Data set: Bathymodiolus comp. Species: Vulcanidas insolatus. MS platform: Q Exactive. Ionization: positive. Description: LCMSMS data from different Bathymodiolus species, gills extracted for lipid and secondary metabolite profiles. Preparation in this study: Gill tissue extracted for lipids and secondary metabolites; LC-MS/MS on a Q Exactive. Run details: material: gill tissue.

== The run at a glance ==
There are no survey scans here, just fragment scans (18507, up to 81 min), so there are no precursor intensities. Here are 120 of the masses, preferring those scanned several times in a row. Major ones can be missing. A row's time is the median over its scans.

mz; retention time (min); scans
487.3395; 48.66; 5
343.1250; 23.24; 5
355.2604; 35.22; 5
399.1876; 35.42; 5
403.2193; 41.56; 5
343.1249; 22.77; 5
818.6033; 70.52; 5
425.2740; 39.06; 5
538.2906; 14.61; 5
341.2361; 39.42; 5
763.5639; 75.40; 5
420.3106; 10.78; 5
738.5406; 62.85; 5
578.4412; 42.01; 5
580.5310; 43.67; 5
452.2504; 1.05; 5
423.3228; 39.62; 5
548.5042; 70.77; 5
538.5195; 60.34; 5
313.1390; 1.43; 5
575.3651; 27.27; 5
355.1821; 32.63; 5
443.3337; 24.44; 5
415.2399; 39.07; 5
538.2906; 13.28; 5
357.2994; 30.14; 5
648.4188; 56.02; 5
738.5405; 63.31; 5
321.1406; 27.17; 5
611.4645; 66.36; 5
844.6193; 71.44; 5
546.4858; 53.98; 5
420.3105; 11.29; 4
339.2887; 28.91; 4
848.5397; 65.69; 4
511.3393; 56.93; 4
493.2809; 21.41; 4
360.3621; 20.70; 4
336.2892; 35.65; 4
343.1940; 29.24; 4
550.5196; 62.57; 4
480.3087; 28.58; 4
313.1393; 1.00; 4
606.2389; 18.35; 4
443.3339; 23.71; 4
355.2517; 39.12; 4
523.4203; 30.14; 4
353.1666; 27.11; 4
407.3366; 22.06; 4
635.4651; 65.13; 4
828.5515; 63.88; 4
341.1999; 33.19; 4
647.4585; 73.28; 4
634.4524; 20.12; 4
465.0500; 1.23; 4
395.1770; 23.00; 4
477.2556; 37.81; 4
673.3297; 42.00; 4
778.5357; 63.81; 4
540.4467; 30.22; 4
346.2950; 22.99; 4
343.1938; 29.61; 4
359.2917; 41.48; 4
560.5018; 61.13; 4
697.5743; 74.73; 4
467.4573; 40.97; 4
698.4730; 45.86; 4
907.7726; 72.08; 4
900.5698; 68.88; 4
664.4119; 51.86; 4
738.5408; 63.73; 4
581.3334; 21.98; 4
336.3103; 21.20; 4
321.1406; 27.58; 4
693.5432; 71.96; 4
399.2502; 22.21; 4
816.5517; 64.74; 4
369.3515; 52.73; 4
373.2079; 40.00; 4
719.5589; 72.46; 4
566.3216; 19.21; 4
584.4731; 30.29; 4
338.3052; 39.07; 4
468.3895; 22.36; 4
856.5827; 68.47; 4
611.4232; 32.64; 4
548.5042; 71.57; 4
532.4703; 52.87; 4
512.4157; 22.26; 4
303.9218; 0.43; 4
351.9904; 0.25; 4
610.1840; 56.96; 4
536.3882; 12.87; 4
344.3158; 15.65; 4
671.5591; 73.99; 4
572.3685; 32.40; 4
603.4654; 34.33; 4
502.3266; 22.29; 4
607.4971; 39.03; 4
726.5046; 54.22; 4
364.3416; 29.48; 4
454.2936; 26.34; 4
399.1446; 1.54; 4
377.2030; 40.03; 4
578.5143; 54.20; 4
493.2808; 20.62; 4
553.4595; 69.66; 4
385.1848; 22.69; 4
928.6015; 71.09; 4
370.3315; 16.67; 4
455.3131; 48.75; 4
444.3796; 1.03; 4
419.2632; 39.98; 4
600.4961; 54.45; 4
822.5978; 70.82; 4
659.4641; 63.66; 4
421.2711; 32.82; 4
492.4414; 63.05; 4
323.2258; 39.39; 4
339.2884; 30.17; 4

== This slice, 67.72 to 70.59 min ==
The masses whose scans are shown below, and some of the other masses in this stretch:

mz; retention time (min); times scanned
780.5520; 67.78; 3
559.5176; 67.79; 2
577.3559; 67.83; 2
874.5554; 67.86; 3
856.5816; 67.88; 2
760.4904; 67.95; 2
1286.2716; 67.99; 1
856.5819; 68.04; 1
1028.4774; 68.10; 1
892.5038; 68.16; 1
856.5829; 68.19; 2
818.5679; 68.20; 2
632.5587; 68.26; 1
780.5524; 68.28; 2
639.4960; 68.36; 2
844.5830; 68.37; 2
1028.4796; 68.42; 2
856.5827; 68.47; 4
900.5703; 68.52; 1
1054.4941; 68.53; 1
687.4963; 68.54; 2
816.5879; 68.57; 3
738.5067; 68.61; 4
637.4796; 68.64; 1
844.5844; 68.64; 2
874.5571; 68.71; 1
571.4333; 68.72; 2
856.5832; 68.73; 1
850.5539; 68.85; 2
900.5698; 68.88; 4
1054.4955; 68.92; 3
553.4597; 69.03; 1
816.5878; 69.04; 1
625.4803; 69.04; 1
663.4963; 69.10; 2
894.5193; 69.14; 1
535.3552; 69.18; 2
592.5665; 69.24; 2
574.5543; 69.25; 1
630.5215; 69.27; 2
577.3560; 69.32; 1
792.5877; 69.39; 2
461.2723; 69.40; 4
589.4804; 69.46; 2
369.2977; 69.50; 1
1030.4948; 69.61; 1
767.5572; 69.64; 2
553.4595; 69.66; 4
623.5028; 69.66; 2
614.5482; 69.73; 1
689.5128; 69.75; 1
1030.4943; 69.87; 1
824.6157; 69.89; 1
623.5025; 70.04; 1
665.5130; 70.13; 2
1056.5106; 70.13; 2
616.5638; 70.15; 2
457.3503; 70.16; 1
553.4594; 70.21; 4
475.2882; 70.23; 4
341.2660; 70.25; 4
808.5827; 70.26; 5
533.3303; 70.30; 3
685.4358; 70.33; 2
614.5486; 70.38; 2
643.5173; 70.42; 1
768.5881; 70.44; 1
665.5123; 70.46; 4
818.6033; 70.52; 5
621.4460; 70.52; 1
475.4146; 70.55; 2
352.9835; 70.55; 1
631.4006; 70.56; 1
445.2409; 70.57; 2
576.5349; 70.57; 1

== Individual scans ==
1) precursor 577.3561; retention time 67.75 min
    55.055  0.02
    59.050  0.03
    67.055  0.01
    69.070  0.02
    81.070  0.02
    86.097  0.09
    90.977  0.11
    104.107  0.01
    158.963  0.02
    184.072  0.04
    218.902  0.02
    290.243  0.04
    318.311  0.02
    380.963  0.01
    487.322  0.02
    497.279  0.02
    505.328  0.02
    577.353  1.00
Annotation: Fragments with one fitting formula: 86.097 C5H12N+, 81.070 C6H9+, 69.070 C5H9+, 67.055 C5H7+, 59.050 C3H7O+.

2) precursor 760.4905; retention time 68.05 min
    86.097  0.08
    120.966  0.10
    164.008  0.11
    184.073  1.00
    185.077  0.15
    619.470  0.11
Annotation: Ion formula probably C41H72NNaO8P+. (p = 0.87). Class: Glycerophospholipids.
Annotated peaks: 164.008: C2H8NNaO4P+; 86.097: C5H12N+

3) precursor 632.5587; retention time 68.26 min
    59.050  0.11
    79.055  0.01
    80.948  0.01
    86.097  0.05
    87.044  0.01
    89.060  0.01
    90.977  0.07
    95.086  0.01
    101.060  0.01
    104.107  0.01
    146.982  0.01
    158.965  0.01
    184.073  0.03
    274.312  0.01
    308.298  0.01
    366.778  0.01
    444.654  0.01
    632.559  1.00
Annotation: Fragments with one fitting formula: 104.107 C5H14NO+, 101.060 C5H9O2+, 95.086 C7H11+, 89.060 C4H9O2+, 87.044 C4H7O2+, 86.097 C5H12N+, 79.055 C6H7+, 59.050 C3H7O+.

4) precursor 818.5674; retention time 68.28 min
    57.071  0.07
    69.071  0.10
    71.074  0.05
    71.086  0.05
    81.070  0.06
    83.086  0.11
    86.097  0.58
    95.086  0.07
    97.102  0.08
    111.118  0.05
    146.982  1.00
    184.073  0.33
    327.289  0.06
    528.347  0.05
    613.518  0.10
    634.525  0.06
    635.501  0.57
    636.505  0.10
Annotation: C45H82NNaO8P+; most likely C45H82NO8P as [M+Na]+. No structure assigned. (p = 0.91). Class: Glycerophospholipids.
Annotated peaks: 613.518: C38H70NaO4+; 528.347: C28H51NO6P+; 146.982: C2H5NaO4P+; 111.118: C8H15+; 97.102: C7H13+; 95.086: C7H11+; 86.097: C5H12N+; 83.086: C6H11+; 81.070: C6H9+; 71.086: C5H11+; 69.071: C5H9+; 57.071: C4H9+

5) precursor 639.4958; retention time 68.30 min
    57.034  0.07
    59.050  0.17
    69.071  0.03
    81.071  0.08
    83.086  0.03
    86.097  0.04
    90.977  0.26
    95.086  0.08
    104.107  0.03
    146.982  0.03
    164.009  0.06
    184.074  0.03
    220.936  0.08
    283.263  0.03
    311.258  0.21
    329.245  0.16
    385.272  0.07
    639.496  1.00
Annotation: Fragments with one fitting formula: 104.107 C5H14NO+, 95.086 C7H11+, 86.097 C5H12N+, 83.086 C6H11+, 81.071 C6H9+, 69.071 C5H9+, 59.050 C3H7O+.

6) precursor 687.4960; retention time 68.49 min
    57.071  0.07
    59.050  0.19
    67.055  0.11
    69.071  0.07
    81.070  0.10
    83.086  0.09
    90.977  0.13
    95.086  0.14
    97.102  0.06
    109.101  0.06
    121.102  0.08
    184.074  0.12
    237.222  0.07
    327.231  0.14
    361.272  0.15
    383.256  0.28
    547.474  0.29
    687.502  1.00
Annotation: Fragments with one fitting formula: 121.102 C9H13+, 109.101 C8H13+, 97.102 C7H13+, 95.086 C7H11+, 83.086 C6H11+, 81.070 C6H9+, 69.071 C5H9+, 67.055 C5H7+.

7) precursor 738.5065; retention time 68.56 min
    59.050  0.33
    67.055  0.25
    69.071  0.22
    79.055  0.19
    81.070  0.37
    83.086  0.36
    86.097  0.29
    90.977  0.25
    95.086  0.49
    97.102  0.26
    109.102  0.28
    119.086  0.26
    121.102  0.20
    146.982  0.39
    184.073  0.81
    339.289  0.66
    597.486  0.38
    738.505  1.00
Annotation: Fragments with one fitting formula: 121.102 C9H13+, 119.086 C9H11+, 109.102 C8H13+, 97.102 C7H13+, 95.086 C7H11+, 86.097 C5H12N+, 83.086 C6H11+, 81.070 C6H9+, 79.055 C6H7+, 69.071 C5H9+, 67.055 C5H7+, 59.050 C3H7O+. Ranked ion formulas (unconfirmed): C39H74NNaO8P+ 0.10.

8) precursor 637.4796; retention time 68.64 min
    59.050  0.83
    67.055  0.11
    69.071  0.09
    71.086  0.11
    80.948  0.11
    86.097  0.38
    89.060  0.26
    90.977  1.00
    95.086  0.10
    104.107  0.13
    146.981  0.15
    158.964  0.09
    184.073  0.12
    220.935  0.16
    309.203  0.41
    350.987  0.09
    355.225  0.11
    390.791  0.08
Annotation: Fragments with one fitting formula: 104.107 C5H14NO+, 95.086 C7H11+, 89.060 C4H9O2+, 86.097 C5H12N+, 71.086 C5H11+, 69.071 C5H9+, 67.055 C5H7+.

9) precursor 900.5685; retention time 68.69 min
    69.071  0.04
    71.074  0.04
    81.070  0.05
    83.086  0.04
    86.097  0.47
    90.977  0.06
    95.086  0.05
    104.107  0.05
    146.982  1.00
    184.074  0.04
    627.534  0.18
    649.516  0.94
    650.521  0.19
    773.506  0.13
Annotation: Fragments with one fitting formula: 95.086 C7H11+, 86.097 C5H12N+.

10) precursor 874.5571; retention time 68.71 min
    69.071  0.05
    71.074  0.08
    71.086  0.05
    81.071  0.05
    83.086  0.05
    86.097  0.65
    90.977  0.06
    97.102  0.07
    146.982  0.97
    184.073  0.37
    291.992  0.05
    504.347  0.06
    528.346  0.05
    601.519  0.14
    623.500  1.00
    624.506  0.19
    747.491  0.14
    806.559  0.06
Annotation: Fragments with one fitting formula: 97.102 C7H13+, 86.097 C5H12N+, 83.086 C6H11+, 71.086 C5H11+, 69.071 C5H9+.

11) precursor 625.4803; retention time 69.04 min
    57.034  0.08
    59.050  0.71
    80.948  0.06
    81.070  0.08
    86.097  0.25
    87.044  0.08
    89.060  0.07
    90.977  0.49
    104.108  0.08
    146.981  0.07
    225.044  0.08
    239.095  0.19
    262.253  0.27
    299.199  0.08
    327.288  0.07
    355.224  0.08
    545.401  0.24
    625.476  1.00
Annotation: Fragments with one fitting formula: 104.108 C5H14NO+, 89.060 C4H9O2+, 87.044 C4H7O2+, 86.097 C5H12N+, 81.070 C6H9+, 57.034 C3H5O+.

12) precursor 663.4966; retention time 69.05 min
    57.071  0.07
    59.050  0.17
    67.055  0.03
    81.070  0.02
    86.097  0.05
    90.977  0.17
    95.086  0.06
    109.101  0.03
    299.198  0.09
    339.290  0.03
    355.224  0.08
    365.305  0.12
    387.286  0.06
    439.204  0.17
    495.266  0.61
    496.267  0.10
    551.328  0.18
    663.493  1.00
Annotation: Fragments with one fitting formula: 95.086 C7H11+, 86.097 C5H12N+, 57.071 C4H9+.

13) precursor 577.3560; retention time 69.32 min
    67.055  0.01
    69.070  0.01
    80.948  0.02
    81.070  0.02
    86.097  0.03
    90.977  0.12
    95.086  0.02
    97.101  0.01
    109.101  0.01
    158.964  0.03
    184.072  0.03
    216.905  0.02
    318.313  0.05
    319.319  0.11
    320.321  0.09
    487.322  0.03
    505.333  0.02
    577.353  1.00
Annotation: Fragments with one fitting formula: 97.101 C7H13+, 95.086 C7H11+, 86.097 C5H12N+, 81.070 C6H9+, 69.070 C5H9+, 67.055 C5H7+.

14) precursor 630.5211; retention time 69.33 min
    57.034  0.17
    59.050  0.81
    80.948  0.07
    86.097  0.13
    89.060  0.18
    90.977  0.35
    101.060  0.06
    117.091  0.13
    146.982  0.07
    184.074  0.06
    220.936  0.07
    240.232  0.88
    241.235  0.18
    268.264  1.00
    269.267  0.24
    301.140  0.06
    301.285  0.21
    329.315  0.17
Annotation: A weak lead: Cer 38:2;O2, C38H73NO3, [M+K]+. This ion alone may not settle the call. (p = 0.59).
Annotated peaks: 268.264: C17H34NO+; 240.232: C15H30NO+; 117.091: C6H13O2+; 101.060: C5H9O2+; 86.097: C5H12N+; 59.050: C3H7O+; 57.034: C3H5O+

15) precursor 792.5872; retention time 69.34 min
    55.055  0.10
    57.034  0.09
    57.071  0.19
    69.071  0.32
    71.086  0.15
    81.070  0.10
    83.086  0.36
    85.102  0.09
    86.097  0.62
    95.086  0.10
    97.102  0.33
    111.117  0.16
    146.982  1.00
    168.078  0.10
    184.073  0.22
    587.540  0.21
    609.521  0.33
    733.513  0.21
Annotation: Ion C44H84NNaO7P+; neutral C44H84NO7P, RDBE 4; structure open.
Annotated peaks: 146.982: C2H5NaO4P+; 111.117: C8H15+; 97.102: C7H13+; 95.086: C7H11+; 86.097: C5H12N+; 85.102: C6H13+; 83.086: C6H11+; 81.070: C6H9+; 71.086: C5H11+; 69.071: C5H9+; 57.071: C4H9+; 57.034: C3H5O+; 55.055: C4H7+

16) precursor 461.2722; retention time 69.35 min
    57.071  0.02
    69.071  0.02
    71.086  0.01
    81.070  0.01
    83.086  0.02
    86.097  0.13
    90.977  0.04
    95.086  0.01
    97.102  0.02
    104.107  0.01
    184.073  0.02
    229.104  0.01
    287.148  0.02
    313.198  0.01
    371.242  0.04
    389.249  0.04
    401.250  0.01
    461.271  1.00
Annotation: Fragments with one fitting formula: 104.107 C5H14NO+, 97.102 C7H13+, 95.086 C7H11+, 86.097 C5H12N+, 83.086 C6H11+, 81.070 C6H9+, 71.086 C5H11+.

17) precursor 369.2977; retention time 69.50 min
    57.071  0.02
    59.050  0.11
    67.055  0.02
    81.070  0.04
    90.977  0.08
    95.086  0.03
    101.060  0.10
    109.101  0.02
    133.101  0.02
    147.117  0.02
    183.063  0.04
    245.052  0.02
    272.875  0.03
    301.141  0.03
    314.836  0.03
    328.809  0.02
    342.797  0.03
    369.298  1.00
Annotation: Fragments with one fitting formula: 133.101 C10H13+, 109.101 C8H13+, 101.060 C5H9O2+, 95.086 C7H11+, 81.070 C6H9+, 67.055 C5H7+, 57.071 C4H9+.

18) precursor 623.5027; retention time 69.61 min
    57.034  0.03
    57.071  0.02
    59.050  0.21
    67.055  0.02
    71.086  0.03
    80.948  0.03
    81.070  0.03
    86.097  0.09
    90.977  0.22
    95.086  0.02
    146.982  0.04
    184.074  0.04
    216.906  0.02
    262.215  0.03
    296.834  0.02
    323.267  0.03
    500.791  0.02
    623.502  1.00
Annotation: Fragments with one fitting formula: 95.086 C7H11+, 86.097 C5H12N+, 81.070 C6H9+, 71.086 C5H11+, 67.055 C5H7+, 57.034 C3H5O+.

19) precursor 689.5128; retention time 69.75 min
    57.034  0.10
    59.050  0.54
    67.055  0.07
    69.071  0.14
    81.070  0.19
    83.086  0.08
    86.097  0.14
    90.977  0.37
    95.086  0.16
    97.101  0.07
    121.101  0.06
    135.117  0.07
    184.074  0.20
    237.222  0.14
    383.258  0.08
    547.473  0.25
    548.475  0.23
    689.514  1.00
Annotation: Fragments with one fitting formula: 135.117 C10H15+, 121.101 C9H13+, 97.101 C7H13+, 95.086 C7H11+, 86.097 C5H12N+, 83.086 C6H11+, 81.070 C6H9+, 69.071 C5H9+, 67.055 C5H7+.

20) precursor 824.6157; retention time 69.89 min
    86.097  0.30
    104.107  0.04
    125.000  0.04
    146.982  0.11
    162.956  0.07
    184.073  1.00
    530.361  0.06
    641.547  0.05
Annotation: C47H87NO8P+; most likely C47H86NO8P as [M+H]+. No structure assigned. (p = 0.94). Class: Glycerophospholipids.
Annotated peaks: 530.361: C28H53NO6P+; 184.073: C5H15NO4P+; 125.000: C2H6O4P+; 104.107: C5H14NO+; 86.097: C5H12N+

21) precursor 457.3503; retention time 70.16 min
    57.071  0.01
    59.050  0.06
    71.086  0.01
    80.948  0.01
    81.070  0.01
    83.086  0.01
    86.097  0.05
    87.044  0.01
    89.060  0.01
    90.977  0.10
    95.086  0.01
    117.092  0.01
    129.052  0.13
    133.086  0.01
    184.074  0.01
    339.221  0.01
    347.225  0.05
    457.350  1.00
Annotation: Fragments with one fitting formula: 117.092 C6H13O2+, 95.086 C7H11+, 89.060 C4H9O2+, 87.044 C4H7O2+, 86.097 C5H12N+, 83.086 C6H11+, 81.070 C6H9+, 71.086 C5H11+, 57.071 C4H9+.

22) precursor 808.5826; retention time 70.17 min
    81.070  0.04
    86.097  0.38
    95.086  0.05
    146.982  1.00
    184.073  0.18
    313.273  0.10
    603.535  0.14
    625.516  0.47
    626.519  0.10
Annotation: C44H84NNaO8P+; most likely C44H84NO8P as [M+Na]+. No structure assigned. (p = 0.70). Class: Glycerophospholipids.
Annotated peaks: 146.982: C2H5NaO4P+; 95.086: C7H11+; 86.097: C5H12N+; 81.070: C6H9+

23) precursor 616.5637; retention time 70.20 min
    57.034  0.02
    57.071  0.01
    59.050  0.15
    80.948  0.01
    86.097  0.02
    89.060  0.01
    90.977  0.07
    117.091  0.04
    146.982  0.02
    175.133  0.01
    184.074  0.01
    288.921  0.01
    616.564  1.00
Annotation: Fragments with one fitting formula: 117.091 C6H13O2+, 89.060 C4H9O2+, 86.097 C5H12N+, 57.071 C4H9+, 57.034 C3H5O+.

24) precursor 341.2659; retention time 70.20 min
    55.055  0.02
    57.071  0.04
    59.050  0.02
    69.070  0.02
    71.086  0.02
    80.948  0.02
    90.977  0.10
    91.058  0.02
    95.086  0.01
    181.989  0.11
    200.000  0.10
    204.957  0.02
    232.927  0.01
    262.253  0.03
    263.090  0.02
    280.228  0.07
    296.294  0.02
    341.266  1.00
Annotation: Fragments with one fitting formula: 95.086 C7H11+, 71.086 C5H11+, 69.070 C5H9+, 59.050 C3H7O+, 55.055 C4H7+.

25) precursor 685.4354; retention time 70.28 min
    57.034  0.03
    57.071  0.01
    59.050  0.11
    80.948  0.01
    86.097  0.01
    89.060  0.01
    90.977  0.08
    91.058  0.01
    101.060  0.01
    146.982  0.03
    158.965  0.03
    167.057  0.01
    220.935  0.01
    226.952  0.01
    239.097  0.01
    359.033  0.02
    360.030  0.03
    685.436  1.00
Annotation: Fragments with one fitting formula: 167.057 C6H7N4O2+, 101.060 C5H9O2+, 89.060 C4H9O2+, 86.097 C5H12N+, 57.034 C3H5O+.

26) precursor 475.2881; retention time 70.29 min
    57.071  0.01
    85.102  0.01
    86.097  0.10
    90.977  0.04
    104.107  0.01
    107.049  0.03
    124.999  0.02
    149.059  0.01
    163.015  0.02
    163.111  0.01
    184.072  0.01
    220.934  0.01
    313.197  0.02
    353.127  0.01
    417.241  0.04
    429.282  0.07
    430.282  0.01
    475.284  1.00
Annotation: Fragments with one fitting formula: 107.049 C7H7O+, 104.107 C5H14NO+, 86.097 C5H12N+, 85.102 C6H13+, 57.071 C4H9+.

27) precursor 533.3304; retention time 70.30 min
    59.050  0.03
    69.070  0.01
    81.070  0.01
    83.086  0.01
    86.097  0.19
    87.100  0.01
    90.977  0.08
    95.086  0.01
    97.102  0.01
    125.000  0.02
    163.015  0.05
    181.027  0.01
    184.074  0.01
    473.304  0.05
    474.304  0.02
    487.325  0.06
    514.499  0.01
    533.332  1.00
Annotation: Fragments with one fitting formula: 97.102 C7H13+, 95.086 C7H11+, 86.097 C5H12N+, 83.086 C6H11+, 81.070 C6H9+, 69.070 C5H9+.

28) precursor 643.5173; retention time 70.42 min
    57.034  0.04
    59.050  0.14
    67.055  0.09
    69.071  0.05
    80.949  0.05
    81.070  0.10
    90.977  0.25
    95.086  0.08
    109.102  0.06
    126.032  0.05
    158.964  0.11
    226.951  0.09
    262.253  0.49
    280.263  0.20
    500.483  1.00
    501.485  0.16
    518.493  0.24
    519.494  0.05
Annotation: [M+H]+ of C36H71N2O5P; a weak lead is CCCCCCCCCC=CCCC=CC(O)C(COP(=O)(O)CCN)NC(=O)CCCCCCCCCCCCCCC or something close to it. (p = 0.51).
Annotated peaks: 518.493: C34H64NO2+; 500.483: C34H62NO+; 280.263: C18H34NO+; 262.253: C18H32N+; 126.032: C2H9NO3P+; 109.102: C8H13+; 95.086: C7H11+; 81.070: C6H9+; 69.071: C5H9+; 67.055: C5H7+; 59.050: C3H7O+; 57.034: C3H5O+
Ranked candidates for C36H71N2O5P [M+H]+: CCCCCCCCCC=CCCC=CC(O)C(COP(=O)(O)CCN)NC(=O)CCCCCCCCCCCCCCC 0.16; something else 0.84

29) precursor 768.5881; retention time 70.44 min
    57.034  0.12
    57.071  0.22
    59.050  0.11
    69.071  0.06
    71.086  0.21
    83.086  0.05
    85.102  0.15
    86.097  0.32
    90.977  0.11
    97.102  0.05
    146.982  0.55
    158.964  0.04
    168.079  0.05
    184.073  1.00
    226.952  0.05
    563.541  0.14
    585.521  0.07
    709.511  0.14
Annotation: Ion formula probably C42H84NNaO7P+. (p = 0.85). Class: Glycerophospholipids.
Annotated peaks: 146.982: C2H5NaO4P+; 97.102: C7H13+; 86.097: C5H12N+; 85.102: C6H13+; 83.086: C6H11+; 71.086: C5H11+; 69.071: C5H9+; 59.050: C3H7O+; 57.071: C4H9+; 57.034: C3H5O+

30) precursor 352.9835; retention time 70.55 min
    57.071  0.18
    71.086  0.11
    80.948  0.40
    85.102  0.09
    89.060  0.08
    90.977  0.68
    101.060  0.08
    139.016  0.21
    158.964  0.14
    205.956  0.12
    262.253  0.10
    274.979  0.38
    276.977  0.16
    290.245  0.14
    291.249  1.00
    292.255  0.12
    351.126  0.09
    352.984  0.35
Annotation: Reads as inorganic or metal-containing ion. (p = 0.80)

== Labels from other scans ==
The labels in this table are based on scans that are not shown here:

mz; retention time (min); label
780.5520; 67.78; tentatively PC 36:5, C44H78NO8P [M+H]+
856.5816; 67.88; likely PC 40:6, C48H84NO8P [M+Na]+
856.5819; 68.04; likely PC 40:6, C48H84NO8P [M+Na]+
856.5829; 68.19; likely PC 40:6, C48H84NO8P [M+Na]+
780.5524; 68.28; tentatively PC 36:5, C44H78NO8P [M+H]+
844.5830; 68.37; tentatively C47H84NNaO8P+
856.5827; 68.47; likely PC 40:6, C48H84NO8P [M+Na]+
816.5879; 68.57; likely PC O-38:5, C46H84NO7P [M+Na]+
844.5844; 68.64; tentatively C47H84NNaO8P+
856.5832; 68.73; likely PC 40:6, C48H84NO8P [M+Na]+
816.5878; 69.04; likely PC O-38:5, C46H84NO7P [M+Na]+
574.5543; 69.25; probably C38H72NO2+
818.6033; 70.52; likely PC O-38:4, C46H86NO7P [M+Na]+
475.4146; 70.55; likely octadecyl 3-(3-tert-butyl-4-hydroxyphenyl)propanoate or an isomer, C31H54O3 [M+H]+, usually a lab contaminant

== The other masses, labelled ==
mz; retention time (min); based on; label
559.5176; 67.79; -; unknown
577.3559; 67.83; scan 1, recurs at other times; unknown (perhaps background, or a peak's tail)
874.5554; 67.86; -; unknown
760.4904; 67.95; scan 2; tentatively C41H72NNaO8P+
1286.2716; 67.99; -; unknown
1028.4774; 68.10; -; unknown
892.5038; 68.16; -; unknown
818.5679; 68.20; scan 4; probably C45H82NO8P [M+Na]+
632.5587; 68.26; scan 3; unknown
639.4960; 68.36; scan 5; unknown
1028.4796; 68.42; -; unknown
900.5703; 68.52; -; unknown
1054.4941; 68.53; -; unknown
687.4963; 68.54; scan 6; unknown
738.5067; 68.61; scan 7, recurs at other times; unknown (perhaps background, or a peak's tail)
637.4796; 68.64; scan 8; unknown
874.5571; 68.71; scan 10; unknown
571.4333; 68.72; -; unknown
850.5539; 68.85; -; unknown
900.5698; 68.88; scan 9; unknown
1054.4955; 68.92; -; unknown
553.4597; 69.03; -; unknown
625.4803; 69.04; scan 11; unknown
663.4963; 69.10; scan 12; unknown
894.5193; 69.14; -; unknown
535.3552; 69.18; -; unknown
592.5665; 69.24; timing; probably [M+H]+ of the molecule that gives 630.5215 (tentatively Cer 38:2;O2)
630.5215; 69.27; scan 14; tentatively Cer 38:2;O2, C38H73NO3 [M+K]+
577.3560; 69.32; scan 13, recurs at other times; unknown (perhaps background, or a peak's tail)
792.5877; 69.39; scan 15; C44H84NNaO7P+
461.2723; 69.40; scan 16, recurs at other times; unknown (perhaps background, or a peak's tail)
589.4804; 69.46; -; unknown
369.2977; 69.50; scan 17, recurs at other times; unknown (perhaps background, or a peak's tail)
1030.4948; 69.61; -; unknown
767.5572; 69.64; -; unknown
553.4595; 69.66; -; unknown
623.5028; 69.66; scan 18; unknown
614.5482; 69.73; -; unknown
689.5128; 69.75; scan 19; unknown
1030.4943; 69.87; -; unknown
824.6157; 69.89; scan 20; probably C47H86NO8P [M+H]+
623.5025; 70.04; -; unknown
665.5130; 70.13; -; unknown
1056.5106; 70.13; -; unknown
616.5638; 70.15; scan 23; unknown
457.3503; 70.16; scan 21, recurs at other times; unknown (perhaps background, or a peak's tail)
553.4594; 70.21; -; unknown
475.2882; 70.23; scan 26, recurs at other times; unknown (perhaps background, or a peak's tail)
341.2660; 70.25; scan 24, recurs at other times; unknown (perhaps background, or a peak's tail)
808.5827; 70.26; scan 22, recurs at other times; probably C44H84NO8P [M+Na]+ (perhaps background, or a peak's tail)
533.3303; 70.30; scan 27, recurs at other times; unknown (perhaps background, or a peak's tail)
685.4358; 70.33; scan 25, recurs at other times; unknown (perhaps background, or a peak's tail)
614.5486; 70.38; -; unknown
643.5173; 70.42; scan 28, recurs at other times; tentatively CCCCCCCCCC=CCCC=CC(O)C(COP(=O)(O)CCN)NC(=O)CCCCCCCCCCCCCCC or an isomer, C36H71N2O5P [M+H]+ (perhaps background, or a peak's tail)
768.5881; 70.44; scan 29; tentatively C42H84NNaO7P+
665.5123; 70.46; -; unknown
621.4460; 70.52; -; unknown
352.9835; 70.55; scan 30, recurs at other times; probably an inorganic or metal-containing ion (perhaps background, or a peak's tail)
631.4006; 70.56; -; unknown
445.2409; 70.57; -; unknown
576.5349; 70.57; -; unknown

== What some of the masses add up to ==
- At 69.27 min, 2 masses probably come from one molecule, tentatively Cer 38:2;O2 (C38H73NO3): 630.5215 [M+K]+ and 592.5665 [M+H]+.